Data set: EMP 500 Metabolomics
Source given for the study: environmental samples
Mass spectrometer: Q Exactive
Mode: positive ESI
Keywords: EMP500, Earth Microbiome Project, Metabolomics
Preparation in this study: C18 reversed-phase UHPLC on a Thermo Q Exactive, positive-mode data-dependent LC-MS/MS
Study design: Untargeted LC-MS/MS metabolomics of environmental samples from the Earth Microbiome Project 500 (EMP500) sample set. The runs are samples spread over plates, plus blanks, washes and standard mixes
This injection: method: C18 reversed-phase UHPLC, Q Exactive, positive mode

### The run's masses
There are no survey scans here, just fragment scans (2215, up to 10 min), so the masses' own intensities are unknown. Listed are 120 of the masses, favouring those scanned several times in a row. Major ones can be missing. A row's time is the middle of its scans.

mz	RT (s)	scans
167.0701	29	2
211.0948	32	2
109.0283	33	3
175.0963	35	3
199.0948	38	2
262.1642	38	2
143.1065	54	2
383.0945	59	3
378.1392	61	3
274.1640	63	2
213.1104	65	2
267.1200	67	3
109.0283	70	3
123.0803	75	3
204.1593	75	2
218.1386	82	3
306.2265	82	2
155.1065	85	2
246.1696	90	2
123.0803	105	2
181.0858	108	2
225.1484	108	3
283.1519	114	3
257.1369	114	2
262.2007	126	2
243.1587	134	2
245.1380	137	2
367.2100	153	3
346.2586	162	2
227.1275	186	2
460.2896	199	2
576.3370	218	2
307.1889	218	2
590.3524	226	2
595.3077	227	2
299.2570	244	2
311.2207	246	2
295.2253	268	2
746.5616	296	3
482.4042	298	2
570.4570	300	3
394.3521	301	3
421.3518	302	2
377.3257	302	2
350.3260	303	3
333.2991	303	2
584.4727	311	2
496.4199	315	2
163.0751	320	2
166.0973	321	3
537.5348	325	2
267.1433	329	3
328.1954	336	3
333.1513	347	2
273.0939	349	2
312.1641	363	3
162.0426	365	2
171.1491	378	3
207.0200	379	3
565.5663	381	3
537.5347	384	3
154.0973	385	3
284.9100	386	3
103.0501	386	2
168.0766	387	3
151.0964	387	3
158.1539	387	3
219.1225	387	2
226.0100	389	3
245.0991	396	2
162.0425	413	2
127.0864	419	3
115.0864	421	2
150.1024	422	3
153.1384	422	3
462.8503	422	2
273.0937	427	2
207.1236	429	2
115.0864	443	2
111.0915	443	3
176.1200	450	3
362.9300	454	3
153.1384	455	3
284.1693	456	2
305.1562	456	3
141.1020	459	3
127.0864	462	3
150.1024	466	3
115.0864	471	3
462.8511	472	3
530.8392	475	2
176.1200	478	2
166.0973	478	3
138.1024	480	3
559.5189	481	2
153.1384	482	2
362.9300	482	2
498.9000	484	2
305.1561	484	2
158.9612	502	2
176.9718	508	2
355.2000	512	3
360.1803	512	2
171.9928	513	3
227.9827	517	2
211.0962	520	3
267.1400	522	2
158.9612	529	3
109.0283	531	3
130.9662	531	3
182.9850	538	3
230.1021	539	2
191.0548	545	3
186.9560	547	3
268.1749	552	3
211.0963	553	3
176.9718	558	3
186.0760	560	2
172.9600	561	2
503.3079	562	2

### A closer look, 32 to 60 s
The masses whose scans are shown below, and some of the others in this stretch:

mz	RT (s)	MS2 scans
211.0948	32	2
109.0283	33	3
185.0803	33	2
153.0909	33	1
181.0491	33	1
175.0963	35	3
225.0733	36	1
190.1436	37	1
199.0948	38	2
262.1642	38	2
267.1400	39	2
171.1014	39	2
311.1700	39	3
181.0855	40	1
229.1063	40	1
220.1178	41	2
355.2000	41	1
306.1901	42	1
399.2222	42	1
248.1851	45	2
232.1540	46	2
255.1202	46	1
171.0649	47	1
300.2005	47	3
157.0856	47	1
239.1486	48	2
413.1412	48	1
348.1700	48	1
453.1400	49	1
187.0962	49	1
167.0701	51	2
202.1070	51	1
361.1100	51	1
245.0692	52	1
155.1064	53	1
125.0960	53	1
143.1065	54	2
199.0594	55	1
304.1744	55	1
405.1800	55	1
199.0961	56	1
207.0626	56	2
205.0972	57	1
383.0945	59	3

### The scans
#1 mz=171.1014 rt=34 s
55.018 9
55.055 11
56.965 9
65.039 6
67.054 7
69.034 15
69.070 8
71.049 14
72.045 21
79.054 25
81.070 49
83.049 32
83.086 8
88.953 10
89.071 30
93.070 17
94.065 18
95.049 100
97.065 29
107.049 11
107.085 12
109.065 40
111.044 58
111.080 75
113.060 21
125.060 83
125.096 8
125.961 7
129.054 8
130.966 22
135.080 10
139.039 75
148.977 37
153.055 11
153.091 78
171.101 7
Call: The ion is C9H15O3+.

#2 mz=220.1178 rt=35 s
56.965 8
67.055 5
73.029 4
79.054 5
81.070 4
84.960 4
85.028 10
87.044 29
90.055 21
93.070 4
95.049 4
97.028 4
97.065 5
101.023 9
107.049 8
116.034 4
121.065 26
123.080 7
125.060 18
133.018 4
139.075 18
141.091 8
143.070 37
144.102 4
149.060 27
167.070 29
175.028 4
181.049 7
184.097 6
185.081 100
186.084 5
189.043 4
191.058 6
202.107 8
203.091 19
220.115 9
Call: Peaks explained: 185.081 C9H13O4+, 167.070 C9H11O3+, 143.070 C7H11O3+, 87.044 C4H7O2+. C9H18NO5+; most likely C9H17NO5 as [M+H]+. No structure assigned.
Structure candidates for C9H17NO5 [M+H]+, most likely first: pantothenic acid, CC(C)(CO)C(O)C(=O)NCCC(=O)O 0.28; something else 0.72

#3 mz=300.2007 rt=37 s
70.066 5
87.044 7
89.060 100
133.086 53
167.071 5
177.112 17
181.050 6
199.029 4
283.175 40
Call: Best structure, with high confidence: Hexaethylene glycol, OCCOCCOCCOCCOCCOCCO (C12H26O7, [M+NH4]+).
Structure candidates for C12H26O7 [M+NH4]+, most likely first: Hexaethylene glycol, OCCOCCOCCOCCOCCOCCO 0.93; something else 0.07

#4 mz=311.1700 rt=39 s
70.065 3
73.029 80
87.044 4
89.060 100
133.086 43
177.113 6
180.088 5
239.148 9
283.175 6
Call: Fragment formulas: 239.148 C10H23O6+, 133.086 C6H13O3+, 89.060 C4H9O2+, 73.029 C3H5O2+. C13H27O8+; most likely C13H26O8 as [M+H]+. No structure assigned.
Structure candidates for C13H26O8 [M+H]+, most likely first: O=COCCOCCOCCOCCOCCOCCO 0.58; O=C(O)CCOCCOCCOCCOCCOCCO 0.03; something else 0.39

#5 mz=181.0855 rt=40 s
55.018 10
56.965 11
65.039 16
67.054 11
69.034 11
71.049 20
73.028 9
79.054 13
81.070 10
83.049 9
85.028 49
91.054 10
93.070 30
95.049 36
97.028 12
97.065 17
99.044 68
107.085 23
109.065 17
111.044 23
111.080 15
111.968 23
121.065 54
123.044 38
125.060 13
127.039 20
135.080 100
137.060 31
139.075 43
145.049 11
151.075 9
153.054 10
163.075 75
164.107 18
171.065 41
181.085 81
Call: Formula only (level 4): ion C10H13O3+; adduct uncertain.

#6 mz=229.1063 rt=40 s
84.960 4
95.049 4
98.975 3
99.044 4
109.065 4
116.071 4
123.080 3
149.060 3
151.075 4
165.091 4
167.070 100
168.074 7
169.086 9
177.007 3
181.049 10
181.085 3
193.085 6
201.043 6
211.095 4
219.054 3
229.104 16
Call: Best ion formula, uncertain: C11H17O5+. This ion alone may not settle the call.

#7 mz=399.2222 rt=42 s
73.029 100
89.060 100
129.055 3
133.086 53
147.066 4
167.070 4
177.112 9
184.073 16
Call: Peaks explained: 133.086 C6H13O3+, 89.060 C4H9O2+, 73.029 C3H5O2+. C17H35O10+; most likely C17H34O10 as [M+H]+. No structure assigned.
Structure candidates for C17H34O10 [M+H]+, most likely first: O=COCCOCCOCCOCCOCCOCCOCCOCCO (in silico) 0.17; O=C(O)CCOCCOCCOCCOCCOCCOCCOCCO 0.15; something else 0.68

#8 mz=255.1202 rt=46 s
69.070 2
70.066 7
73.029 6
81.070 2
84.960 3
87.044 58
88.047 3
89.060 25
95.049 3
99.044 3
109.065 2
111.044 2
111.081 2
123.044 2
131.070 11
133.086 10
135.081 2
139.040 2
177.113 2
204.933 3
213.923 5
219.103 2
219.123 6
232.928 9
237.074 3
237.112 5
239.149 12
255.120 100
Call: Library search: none. No formula scored well. Low-mass fragments fit 133.086 C6H13O3+, 131.070 C6H11O3+, 89.060 C4H9O2+, 87.044 C4H7O2+, 70.066 C4H8N+. Possible markers: 133.086 (polyethylene glycol unit), 89.060 (polyethylene glycol unit).

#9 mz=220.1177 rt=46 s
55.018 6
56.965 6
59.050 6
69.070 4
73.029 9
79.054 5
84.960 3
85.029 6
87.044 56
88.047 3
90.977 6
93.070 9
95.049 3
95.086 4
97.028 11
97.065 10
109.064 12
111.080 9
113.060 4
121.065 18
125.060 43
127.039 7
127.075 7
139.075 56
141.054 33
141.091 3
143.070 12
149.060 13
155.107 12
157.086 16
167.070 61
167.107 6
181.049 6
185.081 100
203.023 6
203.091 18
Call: The ion is C9H18NO5+.

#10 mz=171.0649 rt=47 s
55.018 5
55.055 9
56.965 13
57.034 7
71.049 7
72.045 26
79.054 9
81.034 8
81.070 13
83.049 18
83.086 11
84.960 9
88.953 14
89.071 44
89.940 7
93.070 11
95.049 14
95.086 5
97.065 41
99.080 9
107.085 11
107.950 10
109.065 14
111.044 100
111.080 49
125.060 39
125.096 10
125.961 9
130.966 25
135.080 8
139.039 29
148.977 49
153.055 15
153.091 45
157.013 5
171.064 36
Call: C8H11O4+; most likely C8H10O4 as [M+H]+. No structure assigned.

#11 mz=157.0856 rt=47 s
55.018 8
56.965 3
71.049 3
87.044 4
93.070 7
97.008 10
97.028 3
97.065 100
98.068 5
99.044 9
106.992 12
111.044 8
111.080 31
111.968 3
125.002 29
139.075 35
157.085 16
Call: The ion is C8H13O3+.

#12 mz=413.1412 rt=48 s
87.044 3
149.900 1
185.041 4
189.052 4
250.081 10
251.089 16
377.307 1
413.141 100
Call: Assigned product ions: 251.089 C11H16NaO5+, 189.052 C9H10NaO3+. [M+Na]+ of C17H26O10; a weak lead is COc1cc(CC(O)CO)cc(OC)c1OC1OC(CO)C(O)C(O)C1O or something close to it.

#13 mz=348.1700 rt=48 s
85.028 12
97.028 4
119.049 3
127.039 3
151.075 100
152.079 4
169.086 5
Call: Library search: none. No formula scored well. Low-mass fragments fit 85.028 C4H5O2+.

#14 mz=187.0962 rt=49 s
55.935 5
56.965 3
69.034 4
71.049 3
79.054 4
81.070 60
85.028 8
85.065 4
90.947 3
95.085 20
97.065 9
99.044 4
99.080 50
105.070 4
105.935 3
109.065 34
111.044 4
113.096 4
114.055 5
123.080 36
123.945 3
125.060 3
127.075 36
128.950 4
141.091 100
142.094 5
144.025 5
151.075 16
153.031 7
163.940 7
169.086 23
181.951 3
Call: Assigned ions: 141.091 C8H13O2+, 127.075 C7H11O2+, 123.080 C8H11O+, 109.065 C7H9O+, 99.080 C6H11O+, 81.070 C6H9+. C9H15O4+; most likely C9H14O4 as [M+H]+. No structure assigned.

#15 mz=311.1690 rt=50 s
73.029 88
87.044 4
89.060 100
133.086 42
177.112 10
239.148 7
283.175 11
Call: C13H27O8+; most likely C13H26O8 as [M+H]+. No structure assigned.
Structure candidates for C13H26O8 [M+H]+, most likely first: O=COCCOCCOCCOCCOCCOCCO 0.58; O=C(O)CCOCCOCCOCCOCCOCCO 0.03; something else 0.39

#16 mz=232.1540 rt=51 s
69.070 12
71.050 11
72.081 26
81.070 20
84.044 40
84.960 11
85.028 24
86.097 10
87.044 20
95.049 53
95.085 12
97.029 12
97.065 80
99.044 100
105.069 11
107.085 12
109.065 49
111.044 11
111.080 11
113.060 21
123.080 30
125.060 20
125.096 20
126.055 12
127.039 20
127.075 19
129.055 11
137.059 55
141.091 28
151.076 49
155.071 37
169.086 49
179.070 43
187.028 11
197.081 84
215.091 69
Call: Fragment formulas: 137.059 C8H9O2+, 99.044 C5H7O2+, 97.065 C6H9O+. The ion is C11H22NO4+.

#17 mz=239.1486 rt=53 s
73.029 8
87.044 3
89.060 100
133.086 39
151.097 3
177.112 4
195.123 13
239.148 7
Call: Peaks explained: 195.123 C8H19O5+, 133.086 C6H13O3+, 89.060 C4H9O2+. The ion is C10H23O6+. Class: Organooxygen compounds.

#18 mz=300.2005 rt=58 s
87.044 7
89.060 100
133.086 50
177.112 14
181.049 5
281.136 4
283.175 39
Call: Best structure, with high confidence: Hexaethylene glycol, OCCOCCOCCOCCOCCOCCO (C12H26O7, [M+NH4]+). Class: Organooxygen compounds.
Structure candidates for C12H26O7 [M+NH4]+, most likely first: Hexaethylene glycol, OCCOCCOCCOCCOCCOCCO 0.93; something else 0.07

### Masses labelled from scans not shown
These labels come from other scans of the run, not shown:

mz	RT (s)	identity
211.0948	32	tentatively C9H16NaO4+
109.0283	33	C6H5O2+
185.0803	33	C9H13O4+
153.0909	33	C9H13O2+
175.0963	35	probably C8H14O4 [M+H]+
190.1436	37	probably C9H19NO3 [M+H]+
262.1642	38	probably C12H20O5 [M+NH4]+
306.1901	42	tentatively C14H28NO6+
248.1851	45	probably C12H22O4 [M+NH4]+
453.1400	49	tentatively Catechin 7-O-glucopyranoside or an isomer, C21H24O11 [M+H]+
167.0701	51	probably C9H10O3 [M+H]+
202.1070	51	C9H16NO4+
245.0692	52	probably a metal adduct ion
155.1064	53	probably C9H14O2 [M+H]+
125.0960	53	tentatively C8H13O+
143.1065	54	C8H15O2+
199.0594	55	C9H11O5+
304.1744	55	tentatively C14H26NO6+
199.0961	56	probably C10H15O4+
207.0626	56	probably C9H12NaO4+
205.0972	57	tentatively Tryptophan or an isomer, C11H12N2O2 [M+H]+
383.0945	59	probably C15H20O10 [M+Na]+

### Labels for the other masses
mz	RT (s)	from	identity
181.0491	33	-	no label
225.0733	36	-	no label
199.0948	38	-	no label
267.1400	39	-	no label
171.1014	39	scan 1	C9H15O3+
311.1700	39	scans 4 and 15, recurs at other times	probably C13H26O8 [M+H]+ (perhaps background, or a peak's tail)
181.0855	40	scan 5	C10H13O3+
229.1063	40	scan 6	tentatively C11H17O5+
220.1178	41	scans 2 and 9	probably C9H17NO5 [M+H]+
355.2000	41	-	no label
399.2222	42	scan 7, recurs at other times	probably C17H34O10 [M+H]+ (perhaps background, or a peak's tail)
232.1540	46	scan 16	C11H22NO4+
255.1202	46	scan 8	no label
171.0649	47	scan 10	probably C8H10O4 [M+H]+
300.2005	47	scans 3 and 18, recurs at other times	Hexaethylene glycol, C12H26O7 [M+NH4]+, usually a lab contaminant (perhaps background, or a peak's tail)
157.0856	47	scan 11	C8H13O3+
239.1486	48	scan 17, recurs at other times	C10H23O6+ (perhaps background, or a peak's tail)
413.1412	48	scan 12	tentatively COc1cc(CC(O)CO)cc(OC)c1OC1OC(CO)C(O)C(O)C1O or an isomer, C17H26O10 [M+Na]+
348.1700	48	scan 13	no label
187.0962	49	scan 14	probably C9H14O4 [M+H]+
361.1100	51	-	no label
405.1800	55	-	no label